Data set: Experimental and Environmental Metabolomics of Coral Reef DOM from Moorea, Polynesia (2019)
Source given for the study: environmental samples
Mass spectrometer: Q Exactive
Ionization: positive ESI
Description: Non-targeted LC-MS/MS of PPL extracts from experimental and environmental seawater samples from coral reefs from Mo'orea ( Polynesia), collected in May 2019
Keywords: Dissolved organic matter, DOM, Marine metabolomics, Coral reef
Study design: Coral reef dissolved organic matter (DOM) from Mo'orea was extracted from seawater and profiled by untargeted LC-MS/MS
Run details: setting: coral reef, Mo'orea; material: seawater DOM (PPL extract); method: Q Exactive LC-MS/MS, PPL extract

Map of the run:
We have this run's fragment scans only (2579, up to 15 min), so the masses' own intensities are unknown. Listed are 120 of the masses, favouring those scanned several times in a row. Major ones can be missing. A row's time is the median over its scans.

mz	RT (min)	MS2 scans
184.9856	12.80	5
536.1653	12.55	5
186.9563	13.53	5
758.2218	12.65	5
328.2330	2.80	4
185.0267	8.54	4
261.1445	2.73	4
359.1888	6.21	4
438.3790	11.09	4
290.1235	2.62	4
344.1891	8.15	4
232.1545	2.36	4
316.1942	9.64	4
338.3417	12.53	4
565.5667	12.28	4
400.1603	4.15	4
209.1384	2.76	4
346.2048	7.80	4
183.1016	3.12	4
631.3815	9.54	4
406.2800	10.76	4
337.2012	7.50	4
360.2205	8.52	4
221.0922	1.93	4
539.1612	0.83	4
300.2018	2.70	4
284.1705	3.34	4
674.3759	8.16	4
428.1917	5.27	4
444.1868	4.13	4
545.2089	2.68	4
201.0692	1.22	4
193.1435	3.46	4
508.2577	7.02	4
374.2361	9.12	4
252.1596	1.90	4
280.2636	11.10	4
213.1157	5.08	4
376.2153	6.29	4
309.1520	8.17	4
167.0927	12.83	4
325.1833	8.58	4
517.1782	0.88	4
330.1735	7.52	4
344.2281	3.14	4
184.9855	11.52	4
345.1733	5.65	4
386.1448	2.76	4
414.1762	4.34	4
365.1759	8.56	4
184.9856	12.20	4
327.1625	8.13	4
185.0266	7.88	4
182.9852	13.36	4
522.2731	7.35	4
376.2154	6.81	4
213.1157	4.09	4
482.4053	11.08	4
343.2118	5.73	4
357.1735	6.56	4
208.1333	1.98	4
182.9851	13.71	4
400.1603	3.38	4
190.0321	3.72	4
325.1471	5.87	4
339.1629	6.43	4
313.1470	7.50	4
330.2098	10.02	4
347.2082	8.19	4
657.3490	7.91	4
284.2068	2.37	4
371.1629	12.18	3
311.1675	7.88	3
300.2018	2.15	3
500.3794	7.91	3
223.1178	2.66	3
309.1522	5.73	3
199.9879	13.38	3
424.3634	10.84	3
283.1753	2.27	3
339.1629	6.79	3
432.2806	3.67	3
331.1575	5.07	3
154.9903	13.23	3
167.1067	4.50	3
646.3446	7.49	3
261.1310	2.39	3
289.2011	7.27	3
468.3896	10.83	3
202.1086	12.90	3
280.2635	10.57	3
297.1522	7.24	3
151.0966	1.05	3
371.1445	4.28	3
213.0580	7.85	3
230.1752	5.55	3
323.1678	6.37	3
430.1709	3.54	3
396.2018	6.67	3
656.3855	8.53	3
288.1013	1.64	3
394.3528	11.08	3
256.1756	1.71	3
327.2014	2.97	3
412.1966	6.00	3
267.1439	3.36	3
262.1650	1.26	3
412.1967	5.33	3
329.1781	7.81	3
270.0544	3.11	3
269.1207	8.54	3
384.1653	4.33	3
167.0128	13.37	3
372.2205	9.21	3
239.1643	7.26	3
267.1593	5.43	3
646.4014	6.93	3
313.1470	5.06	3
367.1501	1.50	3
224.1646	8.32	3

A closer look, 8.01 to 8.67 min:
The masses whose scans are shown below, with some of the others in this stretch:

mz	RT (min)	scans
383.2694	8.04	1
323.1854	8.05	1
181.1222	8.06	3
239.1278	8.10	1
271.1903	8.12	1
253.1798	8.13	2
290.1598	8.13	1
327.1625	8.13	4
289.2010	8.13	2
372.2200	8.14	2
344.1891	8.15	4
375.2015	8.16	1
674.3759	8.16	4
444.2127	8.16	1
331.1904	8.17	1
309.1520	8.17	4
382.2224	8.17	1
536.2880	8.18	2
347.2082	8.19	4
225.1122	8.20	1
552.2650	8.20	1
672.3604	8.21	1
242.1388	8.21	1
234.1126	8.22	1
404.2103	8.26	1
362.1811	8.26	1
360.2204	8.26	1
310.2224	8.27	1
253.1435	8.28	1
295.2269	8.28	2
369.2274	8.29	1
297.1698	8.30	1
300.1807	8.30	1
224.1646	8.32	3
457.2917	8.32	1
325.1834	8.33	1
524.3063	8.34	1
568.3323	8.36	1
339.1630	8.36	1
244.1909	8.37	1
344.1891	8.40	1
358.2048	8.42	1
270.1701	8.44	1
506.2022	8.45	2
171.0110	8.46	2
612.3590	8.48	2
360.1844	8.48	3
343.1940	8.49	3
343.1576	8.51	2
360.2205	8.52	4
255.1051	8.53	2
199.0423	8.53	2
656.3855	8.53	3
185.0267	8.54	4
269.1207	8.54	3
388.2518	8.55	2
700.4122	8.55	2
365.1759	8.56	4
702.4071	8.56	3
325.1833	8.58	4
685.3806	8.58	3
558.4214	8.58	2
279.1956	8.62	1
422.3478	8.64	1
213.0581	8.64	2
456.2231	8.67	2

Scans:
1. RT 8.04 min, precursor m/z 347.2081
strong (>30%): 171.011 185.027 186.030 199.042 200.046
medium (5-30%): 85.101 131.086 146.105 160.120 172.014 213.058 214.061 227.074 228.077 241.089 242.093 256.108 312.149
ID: Low-mass fragments fit 131.086 C10H11+, 85.101 C6H13+. No formula scored well. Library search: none.

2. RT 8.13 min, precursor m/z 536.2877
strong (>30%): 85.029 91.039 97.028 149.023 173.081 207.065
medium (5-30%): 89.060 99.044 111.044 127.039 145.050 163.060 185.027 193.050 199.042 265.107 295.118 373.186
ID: Low-mass fragments fit 173.081 C8H13O4+, 163.060 C6H11O5+, 145.050 C6H9O4+, 127.039 C6H7O3+, 111.044 C6H7O2+, 99.044 C5H7O2+, 97.028 C5H5O2+, 91.039 C3H7O3+, 89.060 C4H9O2+, 85.029 C4H5O2+. No formula scored well. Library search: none.

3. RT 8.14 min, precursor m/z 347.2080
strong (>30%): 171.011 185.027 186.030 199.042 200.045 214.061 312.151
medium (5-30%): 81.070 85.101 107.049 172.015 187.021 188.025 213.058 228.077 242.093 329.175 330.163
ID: Low-mass fragments fit 107.049 C7H7O+, 85.101 C6H13+, 81.070 C6H9+. No formula scored well. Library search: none.

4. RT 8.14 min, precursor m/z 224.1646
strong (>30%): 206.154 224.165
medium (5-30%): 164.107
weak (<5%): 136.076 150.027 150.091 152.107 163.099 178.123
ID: The ion is C13H22NO2+. Estimated probability 1.00.
Fragment ions:
150.091: C9H12NO+ loss of C4H10O
152.107: C9H14NO+ loss of C4H8O
164.107: C10H14NO+ loss of C3H8O
178.123: C11H16NO+ loss of C2H6O
206.154: C13H20NO+ loss of H2O
224.165: precursor

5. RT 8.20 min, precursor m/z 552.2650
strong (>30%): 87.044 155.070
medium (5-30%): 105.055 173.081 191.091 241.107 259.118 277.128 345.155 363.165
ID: [M+NH4]+ of C24H38O13, probably CC(O)CC(=O)OC(C)CC(=O)OC(C)CC(=O)OC(C)CC(=O)OC(C)CC(=O)OC(C)CC(=O)O. Estimated probability 0.76. Class: Carboxylic acids and derivatives.
Fragment ions:
87.044: C4H7O2+
105.055: C4H9O3+
155.070: C8H11O3+
173.081: C8H13O4+
191.091: C8H15O5+
241.107: C12H17O5+
259.118: C12H19O6+
277.128: C12H21O7+
345.155: C16H25O8+
363.165: C16H27O9+
Structure candidates for C24H38O13 [M+NH4]+, most likely first:
CC(O)CC(=O)OC(C)CC(=O)OC(C)CC(=O)OC(C)CC(=O)OC(C)CC(=O)OC(C)CC(=O)O: 0.76
other: 0.24

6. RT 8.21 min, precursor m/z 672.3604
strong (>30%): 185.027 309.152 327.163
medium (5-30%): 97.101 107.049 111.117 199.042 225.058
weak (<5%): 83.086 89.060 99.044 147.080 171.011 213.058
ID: Ranked ion formulas (unconfirmed): C34H58NO8S2+, score 0.70. If right, neutral C34H57NO8S2, [M+H]+. Under C34H58NO8S2+: peaks explained: 327.163 C17H27O4S+, 309.152 C17H25O3S+, 225.058 C11H13O3S+, 213.058 C10H13O3S+, 199.042 C9H11O3S+, 185.027 C8H9O3S+, 171.011 C7H7O3S+, 147.080 C10H11O+, 111.117 C8H15+, 107.049 C7H7O+, 99.044 C5H7O2+, 97.101 C7H13+. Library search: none.

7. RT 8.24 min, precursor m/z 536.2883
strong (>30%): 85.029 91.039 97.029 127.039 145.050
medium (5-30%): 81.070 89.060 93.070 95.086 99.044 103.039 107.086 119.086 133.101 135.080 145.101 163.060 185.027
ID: Low-mass fragments fit 163.060 C6H11O5+, 145.101 C11H13+, 145.050 C6H9O4+, 135.080 C9H11O+, 133.101 C10H13+, 127.039 C6H7O3+, 119.086 C9H11+, 107.086 C8H11+, 103.039 C4H7O3+, 99.044 C5H7O2+, 97.029 C5H5O2+, 95.086 C7H11+, 93.070 C7H9+, 91.039 C3H7O3+, 89.060 C4H9O2+, 85.029 C4H5O2+, 81.070 C6H9+. Ranked ion formulas (unconfirmed): C25H46NO9S+, score 0.19. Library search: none.

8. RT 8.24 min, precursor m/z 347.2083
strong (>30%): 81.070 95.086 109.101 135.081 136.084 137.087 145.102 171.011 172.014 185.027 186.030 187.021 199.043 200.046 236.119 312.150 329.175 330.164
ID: Best ion formula, uncertain: C17H32NO4S+. The selected precursor is its M+1 isotope peak. Estimated probability 0.72.

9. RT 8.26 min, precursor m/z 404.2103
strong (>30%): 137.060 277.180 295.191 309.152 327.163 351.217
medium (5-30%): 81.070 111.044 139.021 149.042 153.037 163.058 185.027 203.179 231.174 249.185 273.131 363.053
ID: Low-mass fragments fit 137.060 C8H9O2+, 111.044 C6H7O2+, 81.070 C6H9+. No formula scored well. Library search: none.

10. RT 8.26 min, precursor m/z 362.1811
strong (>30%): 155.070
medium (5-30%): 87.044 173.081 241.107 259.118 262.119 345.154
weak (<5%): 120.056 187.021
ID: [M+NH4]+ of C16H24O8; best candidate, uncertain: CC1CC(=O)OC(C)CC(=O)OC(C)CC(=O)OC(C)CC(=O)O1. Estimated probability 0.52.
Fragment ions:
87.044: C4H7O2+
155.070: C8H11O3+
173.081: C8H13O4+
241.107: C12H17O5+
259.118: C12H19O6+
345.154: C16H25O8+ loss of NH3
Structure candidates for C16H24O8 [M+NH4]+, most likely first:
CC1CC(=O)OC(C)CC(=O)OC(C)CC(=O)OC(C)CC(=O)O1: 0.52
other: 0.48

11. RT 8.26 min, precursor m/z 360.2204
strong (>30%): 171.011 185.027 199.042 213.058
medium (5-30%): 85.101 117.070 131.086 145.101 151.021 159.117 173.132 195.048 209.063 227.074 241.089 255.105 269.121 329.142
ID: Likely formula C18H30O4S ([M+NH4]+, ion C18H34NO4S+). Estimated probability 0.79.
Fragment ions:
85.101: C6H13+
117.070: C9H9+
131.086: C10H11+
145.101: C11H13+
151.021: C8H7OS+
159.117: C12H15+
171.011: C7H7O3S+
173.132: C13H17+
185.027: C8H9O3S+
195.048: C10H11O2S+

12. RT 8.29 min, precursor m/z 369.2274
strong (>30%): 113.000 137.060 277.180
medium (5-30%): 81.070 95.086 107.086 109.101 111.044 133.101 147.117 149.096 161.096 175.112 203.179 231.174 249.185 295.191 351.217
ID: Likely formula C20H32O6 ([M+H]+, ion C20H33O6+). Estimated probability 0.80.
Fragment ions:
81.070: C6H9+
95.086: C7H11+
107.086: C8H11+
109.101: C8H13+
111.044: C6H7O2+
133.101: C10H13+
137.060: C8H9O2+
147.117: C11H15+
149.096: C10H13O+
161.096: C11H13O+
175.112: C12H15O+
203.179: C15H23+
231.174: C16H23O+
249.185: C16H25O2+
277.180: C17H25O3+ loss of C3H8O3
295.191: C17H27O4+ loss of C3H6O2
351.217: C20H31O5+ loss of H2O

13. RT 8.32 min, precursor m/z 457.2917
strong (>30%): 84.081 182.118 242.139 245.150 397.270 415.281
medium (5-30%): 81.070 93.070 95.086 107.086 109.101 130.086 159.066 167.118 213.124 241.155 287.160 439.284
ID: Likely formula C23H40N2O7 ([M+H]+, ion C23H41N2O7+). Estimated probability 0.80.
Fragment ions:
81.070: C6H9+
84.081: C5H10N+
93.070: C7H9+
95.086: C7H11+
107.086: C8H11+
109.101: C8H13+
130.086: C6H12NO2+
159.066: C7H11O4+
167.118: C9H15N2O+
182.118: C10H16NO2+
213.124: C10H17N2O3+
241.155: C12H21N2O3+
242.139: C12H20NO4+
245.150: C11H21N2O4+
287.160: C13H23N2O5+
397.270: C21H37N2O5+ loss of C2H4O2
415.281: C21H39N2O6+ loss of C2H2O

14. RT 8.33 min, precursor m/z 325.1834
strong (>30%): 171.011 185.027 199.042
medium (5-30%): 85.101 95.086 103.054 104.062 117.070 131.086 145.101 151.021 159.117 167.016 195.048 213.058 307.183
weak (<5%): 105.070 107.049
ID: Comes out with scan 11, and the two masses fit one molecule, C18H30O4S, as [M+NH4]+ there and [M+H-H2O]+ here. The ion is then C18H29O3S+.
Fragment ions:
85.101: C6H13+
95.086: C7H11+
103.054: C8H7+
104.062: C8H8+•
105.070: C8H9+
107.049: C7H7O+
117.070: C9H9+
131.086: C10H11+
145.101: C11H13+
151.021: C8H7OS+
159.117: C12H15+
167.016: C8H7O2S+
171.011: C7H7O3S+
185.027: C8H9O3S+
195.048: C10H11O2S+
199.042: C9H11O3S+
213.058: C10H13O3S+

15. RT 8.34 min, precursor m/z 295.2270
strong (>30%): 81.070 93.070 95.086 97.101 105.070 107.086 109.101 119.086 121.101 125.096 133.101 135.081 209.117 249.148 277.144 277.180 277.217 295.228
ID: The ion is C18H31O3+. Estimated probability 1.00.
Fragment ions:
81.070: C6H9+
93.070: C7H9+
95.086: C7H11+
97.101: C7H13+
105.070: C8H9+
107.086: C8H11+
109.101: C8H13+
119.086: C9H11+
121.101: C9H13+
125.096: C8H13O+
133.101: C10H13+
135.081: C9H11O+
209.117: C12H17O3+ loss of C6H14
277.217: C18H29O2+ loss of H2O
295.228: precursor

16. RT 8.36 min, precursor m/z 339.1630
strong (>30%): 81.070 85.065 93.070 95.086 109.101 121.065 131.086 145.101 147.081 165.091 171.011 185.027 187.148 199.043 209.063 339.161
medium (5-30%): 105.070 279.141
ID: Mass differences fit C2H4O2 to 279.141. Ranked ion formulas (unconfirmed): C18H27O4S+, score 0.83. If right, neutral C18H26O4S, [M+H]+. Under C18H27O4S+: assigned product ions: 279.141 C16H23O2S+, 209.063 C11H13O2S+, 199.043 C9H11O3S+, 187.148 C14H19+, 185.027 C8H9O3S+, 171.011 C7H7O3S+, 165.091 C10H13O2+, 147.081 C10H11O+, 145.101 C11H13+, 131.086 C10H11+, 121.065 C8H9O+, 109.101 C8H13+, 105.070 C8H9+, 95.086 C7H11+, 93.070 C7H9+, 85.065 C5H9O+, 81.070 C6H9+. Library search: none.

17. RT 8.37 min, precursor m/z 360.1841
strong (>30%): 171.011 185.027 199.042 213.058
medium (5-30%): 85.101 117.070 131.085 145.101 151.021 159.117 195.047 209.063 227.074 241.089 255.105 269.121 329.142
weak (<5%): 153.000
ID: Best ion formula, uncertain: C17H30NO5S+. Estimated probability 0.77.
Fragment ions:
85.101: C6H13+
117.070: C9H9+
131.085: C10H11+
145.101: C11H13+
151.021: C8H7OS+
153.000: C7H5O2S+
159.117: C12H15+
171.011: C7H7O3S+
185.027: C8H9O3S+
195.047: C10H11O2S+
199.042: C9H11O3S+
213.058: C10H13O3S+
227.074: C11H15O3S+
241.089: C12H17O3S+
255.105: C13H19O3S+
269.121: C14H21O3S+ loss of C3H9NO2
329.142: C16H25O5S+ loss of CH5N

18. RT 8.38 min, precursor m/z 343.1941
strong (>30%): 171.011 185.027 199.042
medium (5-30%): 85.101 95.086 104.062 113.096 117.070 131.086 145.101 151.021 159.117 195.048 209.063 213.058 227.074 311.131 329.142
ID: Likely formula C18H30O4S ([M+H]+, ion C18H31O4S+). Estimated probability 0.96.
Fragment ions:
85.101: C6H13+
95.086: C7H11+
113.096: C7H13O+
117.070: C9H9+
131.086: C10H11+
145.101: C11H13+
151.021: C8H7OS+
159.117: C12H15+
171.011: C7H7O3S+
185.027: C8H9O3S+
199.042: C9H11O3S+
213.058: C10H13O3S+
227.074: C11H15O3S+
Structure candidates for C18H30O4S [M+H]+, most likely first:
O=S(=O)(O)c1ccc(CCCCCCCCCCCCO)cc1 (in silico): 0.13
other: 0.87

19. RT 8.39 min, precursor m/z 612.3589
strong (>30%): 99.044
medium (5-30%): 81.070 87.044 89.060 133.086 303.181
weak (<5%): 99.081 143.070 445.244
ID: Likely formula C28H50O13 ([M+NH4]+, ion C28H54NO13+). Estimated probability 0.98. Class: Carboxylic acids and derivatives.
Fragment ions:
81.070: C6H9+
87.044: C4H7O2+
89.060: C4H9O2+
99.044: C5H7O2+
99.081: C6H11O+
133.086: C6H13O3+
303.181: C15H27O6+

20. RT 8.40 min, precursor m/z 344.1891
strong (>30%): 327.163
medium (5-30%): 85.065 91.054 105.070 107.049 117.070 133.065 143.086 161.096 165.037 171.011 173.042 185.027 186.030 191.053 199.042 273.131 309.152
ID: The ion is C17H30NO4S+. Estimated probability 0.98.
Fragment ions:
85.065: C5H9O+
91.054: C7H7+
105.070: C8H9+
107.049: C7H7O+
117.070: C9H9+
133.065: C9H9O+
143.086: C11H11+
161.096: C11H13O+
165.037: C9H9OS+
171.011: C7H7O3S+
173.042: C11H9S+
185.027: C8H9O3S+
199.042: C9H11O3S+
273.131: C17H21OS+
309.152: C17H25O3S+ loss of H2O + NH3
327.163: C17H27O4S+ loss of NH3

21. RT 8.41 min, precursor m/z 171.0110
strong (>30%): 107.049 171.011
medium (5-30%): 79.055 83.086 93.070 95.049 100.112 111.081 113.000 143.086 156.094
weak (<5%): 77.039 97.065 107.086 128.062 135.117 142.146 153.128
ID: Best ion formula, uncertain: C7H7O3S+. Estimated probability 0.65.
Fragment ions:
77.039: C6H5+ loss of CH2O3S
79.055: C6H7+ loss of CO3S
95.049: C6H7O+ loss of CO2S
107.049: C7H7O+ loss of O2S
171.011: precursor

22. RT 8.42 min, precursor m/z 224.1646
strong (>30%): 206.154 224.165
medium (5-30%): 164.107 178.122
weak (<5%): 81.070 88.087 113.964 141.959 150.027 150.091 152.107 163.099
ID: Likely formula C13H21NO2 ([M+H]+, ion C13H22NO2+). Estimated probability 0.85.
Fragment ions:
150.091: C9H12NO+ loss of C4H10O
152.107: C9H14NO+ loss of C4H8O
164.107: C10H14NO+ loss of C3H8O
178.122: C11H16NO+ loss of C2H6O
206.154: C13H20NO+ loss of H2O
224.165: precursor

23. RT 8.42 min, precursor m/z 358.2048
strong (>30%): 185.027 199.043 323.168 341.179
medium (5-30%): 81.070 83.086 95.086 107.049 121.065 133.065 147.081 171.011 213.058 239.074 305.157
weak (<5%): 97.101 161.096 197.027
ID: Likely formula C18H28O4S ([M+NH4]+, ion C18H32NO4S+). Estimated probability 0.93.
Fragment ions:
81.070: C6H9+
83.086: C6H11+
95.086: C7H11+
97.101: C7H13+
107.049: C7H7O+
121.065: C8H9O+
133.065: C9H9O+
147.081: C10H11O+
161.096: C11H13O+
171.011: C7H7O3S+
185.027: C8H9O3S+
199.043: C9H11O3S+
213.058: C10H13O3S+
305.157: C18H25O2S+ loss of 2 H2O + NH3
323.168: C18H27O3S+ loss of H2O + NH3
341.179: C18H29O4S+ loss of NH3

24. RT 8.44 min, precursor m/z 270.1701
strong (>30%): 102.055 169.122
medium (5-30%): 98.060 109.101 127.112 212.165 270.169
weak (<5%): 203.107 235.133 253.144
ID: Likely formula C14H23NO4 ([M+H]+, ion C14H24NO4+). Estimated probability 0.90. Class: Carboxylic acids and derivatives.
Fragment ions:
98.060: C5H8NO+
102.055: C4H8NO2+
109.101: C8H13+
127.112: C8H15O+
169.122: C10H17O2+
203.107: C13H15O2+
212.165: C12H22NO2+ loss of C2H2O2
270.169: precursor

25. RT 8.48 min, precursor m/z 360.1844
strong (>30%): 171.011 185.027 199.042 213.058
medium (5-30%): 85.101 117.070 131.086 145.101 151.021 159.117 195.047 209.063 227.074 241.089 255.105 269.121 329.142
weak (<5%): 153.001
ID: Best ion formula, uncertain: C17H30NO5S+. Estimated probability 0.77.
Fragment ions:
85.101: C6H13+
117.070: C9H9+
131.086: C10H11+
145.101: C11H13+
151.021: C8H7OS+
153.001: C7H5O2S+
159.117: C12H15+
171.011: C7H7O3S+
185.027: C8H9O3S+
195.047: C10H11O2S+
199.042: C9H11O3S+
213.058: C10H13O3S+
227.074: C11H15O3S+
241.089: C12H17O3S+
255.105: C13H19O3S+
269.121: C14H21O3S+ loss of C3H9NO2
329.142: C16H25O5S+ loss of CH5N

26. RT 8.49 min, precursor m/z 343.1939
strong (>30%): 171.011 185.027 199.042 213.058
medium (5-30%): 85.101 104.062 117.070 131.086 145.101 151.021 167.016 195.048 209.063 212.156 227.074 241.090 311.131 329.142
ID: Likely formula C18H30O4S ([M+H]+, ion C18H31O4S+). Estimated probability 0.96.
Fragment ions:
85.101: C6H13+
117.070: C9H9+
131.086: C10H11+
145.101: C11H13+
151.021: C8H7OS+
167.016: C8H7O2S+
171.011: C7H7O3S+
185.027: C8H9O3S+
199.042: C9H11O3S+
213.058: C10H13O3S+
227.074: C11H15O3S+
241.090: C12H17O3S+
Structure candidates for C18H30O4S [M+H]+, most likely first:
O=S(=O)(O)c1ccc(CCCCCCCCCCCCO)cc1 (in silico): 0.13
other: 0.87

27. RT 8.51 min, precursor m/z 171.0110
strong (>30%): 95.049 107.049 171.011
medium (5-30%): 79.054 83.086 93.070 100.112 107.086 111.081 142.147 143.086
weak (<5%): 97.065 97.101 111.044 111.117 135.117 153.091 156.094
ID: Best ion formula, uncertain: C7H7O3S+. Possibly formed in the source. Estimated probability 0.65.
Fragment ions:
79.054: C6H7+ loss of CO3S
95.049: C6H7O+ loss of CO2S
107.049: C7H7O+ loss of O2S
111.044: C6H7O2+ loss of COS
171.011: precursor

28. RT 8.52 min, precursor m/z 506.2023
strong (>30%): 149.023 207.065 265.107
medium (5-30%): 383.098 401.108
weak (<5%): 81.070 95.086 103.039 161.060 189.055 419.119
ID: Likely formula C25H28O10 ([M+NH4]+, ion C25H32NO10+). Estimated probability 0.93. Class: Carboxylic acids and derivatives.
Fragment ions:
103.039: C4H7O3+
149.023: C8H5O3+
207.065: C11H11O4+
265.107: C14H17O5+
383.098: C17H19O10+
Structure candidates for C25H28O10 [M+NH4]+, most likely first:
CC(O)COC(=O)c1ccc(C(=O)OCC(C)OC(=O)c2ccc(C(=O)OCC(C)O)cc2)cc1: 0.06
CC(O)COC(=O)c1ccccc1C(=O)OCC(C)OC(=O)c1ccccc1C(=O)OCC(C)O (in silico): 0.04
other: 0.90

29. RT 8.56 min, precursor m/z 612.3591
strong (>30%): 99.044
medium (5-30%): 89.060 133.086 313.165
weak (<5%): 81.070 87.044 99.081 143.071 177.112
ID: Likely formula C28H50O13 ([M+NH4]+, ion C28H54NO13+). Estimated probability 0.99. Class: Carboxylic acids and derivatives.
Fragment ions:
81.070: C6H9+
87.044: C4H7O2+
89.060: C4H9O2+
99.044: C5H7O2+
133.086: C6H13O3+
313.165: C16H25O6+

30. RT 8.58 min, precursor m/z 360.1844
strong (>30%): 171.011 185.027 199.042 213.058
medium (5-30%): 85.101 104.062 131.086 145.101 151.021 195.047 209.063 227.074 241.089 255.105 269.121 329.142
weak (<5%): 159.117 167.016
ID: Best ion formula, uncertain: C17H30NO5S+. Estimated probability 0.77.
Fragment ions:
85.101: C6H13+
131.086: C10H11+
145.101: C11H13+
151.021: C8H7OS+
159.117: C12H15+
167.016: C8H7O2S+
171.011: C7H7O3S+
185.027: C8H9O3S+
195.047: C10H11O2S+
199.042: C9H11O3S+
213.058: C10H13O3S+
227.074: C11H15O3S+
241.089: C12H17O3S+
255.105: C13H19O3S+
269.121: C14H21O3S+ loss of C3H9NO2
329.142: C16H25O5S+ loss of CH5N

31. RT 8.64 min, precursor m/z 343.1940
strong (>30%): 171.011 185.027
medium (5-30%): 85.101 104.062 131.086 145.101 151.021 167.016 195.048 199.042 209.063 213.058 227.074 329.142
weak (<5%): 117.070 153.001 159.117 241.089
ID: Likely formula C18H30O4S ([M+H]+, ion C18H31O4S+). Estimated probability 0.97.
Fragment ions:
85.101: C6H13+
117.070: C9H9+
131.086: C10H11+
145.101: C11H13+
151.021: C8H7OS+
167.016: C8H7O2S+
171.011: C7H7O3S+
185.027: C8H9O3S+
199.042: C9H11O3S+
213.058: C10H13O3S+
227.074: C11H15O3S+
Structure candidates for C18H30O4S [M+H]+, most likely first:
O=S(=O)(O)c1ccc(CCCCCCCCCCCCO)cc1 (in silico): 0.13
other: 0.87

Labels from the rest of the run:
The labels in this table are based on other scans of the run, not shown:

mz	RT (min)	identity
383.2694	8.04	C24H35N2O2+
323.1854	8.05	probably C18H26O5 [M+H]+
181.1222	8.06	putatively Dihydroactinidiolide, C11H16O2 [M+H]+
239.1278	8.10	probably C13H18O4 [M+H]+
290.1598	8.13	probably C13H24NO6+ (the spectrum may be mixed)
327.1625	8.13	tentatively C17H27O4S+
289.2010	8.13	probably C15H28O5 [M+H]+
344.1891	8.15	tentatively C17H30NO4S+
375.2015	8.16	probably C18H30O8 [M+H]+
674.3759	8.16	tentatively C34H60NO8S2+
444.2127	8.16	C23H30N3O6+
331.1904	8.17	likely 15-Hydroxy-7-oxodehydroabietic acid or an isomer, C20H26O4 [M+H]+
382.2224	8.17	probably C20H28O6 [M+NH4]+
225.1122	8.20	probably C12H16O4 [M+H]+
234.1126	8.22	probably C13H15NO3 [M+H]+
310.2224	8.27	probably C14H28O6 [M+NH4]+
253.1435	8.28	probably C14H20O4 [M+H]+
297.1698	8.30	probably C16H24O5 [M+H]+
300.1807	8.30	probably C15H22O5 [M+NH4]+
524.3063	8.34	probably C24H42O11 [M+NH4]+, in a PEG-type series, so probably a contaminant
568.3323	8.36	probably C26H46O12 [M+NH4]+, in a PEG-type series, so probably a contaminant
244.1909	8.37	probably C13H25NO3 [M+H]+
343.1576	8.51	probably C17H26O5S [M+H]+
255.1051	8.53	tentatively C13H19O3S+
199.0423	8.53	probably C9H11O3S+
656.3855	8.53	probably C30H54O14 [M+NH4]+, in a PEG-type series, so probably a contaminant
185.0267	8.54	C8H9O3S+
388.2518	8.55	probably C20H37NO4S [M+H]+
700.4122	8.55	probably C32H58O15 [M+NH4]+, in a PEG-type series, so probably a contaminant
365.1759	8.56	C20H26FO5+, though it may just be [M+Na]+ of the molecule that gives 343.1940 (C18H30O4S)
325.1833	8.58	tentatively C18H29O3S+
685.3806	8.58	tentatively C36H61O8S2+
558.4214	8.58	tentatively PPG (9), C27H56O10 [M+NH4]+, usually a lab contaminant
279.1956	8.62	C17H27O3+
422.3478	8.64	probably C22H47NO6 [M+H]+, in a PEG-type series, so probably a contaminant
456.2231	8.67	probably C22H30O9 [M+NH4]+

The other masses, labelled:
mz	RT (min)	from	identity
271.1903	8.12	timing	probably [M+H-H2O]+ of the molecule that gives 289.2010 (C15H28O5)
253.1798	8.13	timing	probably [M+H-2H2O]+ of the molecule that gives 289.2010 (C15H28O5)
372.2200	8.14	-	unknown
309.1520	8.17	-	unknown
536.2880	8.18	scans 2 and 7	unknown
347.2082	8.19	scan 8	perhaps an isotope peak of C17H32NO4S+
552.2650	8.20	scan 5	likely CC(O)CC(=O)OC(C)CC(=O)OC(C)CC(=O)OC(C)CC(=O)OC(C)CC(=O)OC(C)CC(=O)O, C24H38O13 [M+NH4]+, usually a lab contaminant
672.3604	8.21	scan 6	unknown
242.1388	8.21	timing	probably [M+NH4]+ of the molecule that gives 225.1122 (C12H16O4)
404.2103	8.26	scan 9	unknown
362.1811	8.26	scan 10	tentatively CC1CC(=O)OC(C)CC(=O)OC(C)CC(=O)OC(C)CC(=O)O1, C16H24O8 [M+NH4]+
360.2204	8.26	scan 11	probably C18H30O4S [M+NH4]+
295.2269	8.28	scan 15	C18H31O3+
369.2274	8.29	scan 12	probably C20H32O6 [M+H]+
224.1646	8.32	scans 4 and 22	probably C13H21NO2 [M+H]+
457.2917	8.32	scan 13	probably C23H40N2O7 [M+H]+
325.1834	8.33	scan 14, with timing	probably [M+H-H2O]+ of the molecule that gives 360.2204 (C18H30O4S)
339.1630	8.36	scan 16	unknown
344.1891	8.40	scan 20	C17H30NO4S+
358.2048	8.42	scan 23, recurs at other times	probably C18H28O4S [M+NH4]+ (perhaps background, or a peak's tail)
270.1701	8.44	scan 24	probably C14H23NO4 [M+H]+
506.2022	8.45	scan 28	probably C25H28O10 [M+NH4]+
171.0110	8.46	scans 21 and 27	tentatively C7H7O3S+
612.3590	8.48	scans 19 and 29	probably C28H50O13 [M+NH4]+, in a PEG-type series, so probably a contaminant
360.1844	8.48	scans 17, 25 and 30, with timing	probably [M+NH4]+ of the molecule that gives 343.1576 (C17H26O5S)
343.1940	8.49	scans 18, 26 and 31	probably C18H30O4S [M+H]+
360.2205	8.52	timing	probably [M+NH4]+ of the molecule that gives 343.1940 (C18H30O4S)
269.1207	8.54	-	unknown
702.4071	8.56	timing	probably [2M+NH4]+ of the molecule that gives 343.1940 (C18H30O4S)
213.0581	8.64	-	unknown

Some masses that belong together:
- At 8.13 min, 3 masses probably come from one molecule, C15H28O5: 289.2010 [M+H]+, 271.1903 [M+H-H2O]+ and 253.1798 [M+H-2H2O]+.
- At 8.20 min, 2 masses probably come from one molecule, C12H16O4: 225.1122 [M+H]+ and 242.1388 [M+NH4]+.
- At 8.26 min, 2 masses probably come from one molecule, C18H30O4S: 360.2204 [M+NH4]+ and 325.1834 [M+H-H2O]+.
- At 8.49 min, 3 masses probably come from one molecule, C18H30O4S: 343.1940 [M+H]+, 360.2205 [M+NH4]+ and 702.4071 [2M+NH4]+.
- At 8.51 min, 2 masses probably come from one molecule, C17H26O5S: 343.1576 [M+H]+ and 360.1844 [M+NH4]+.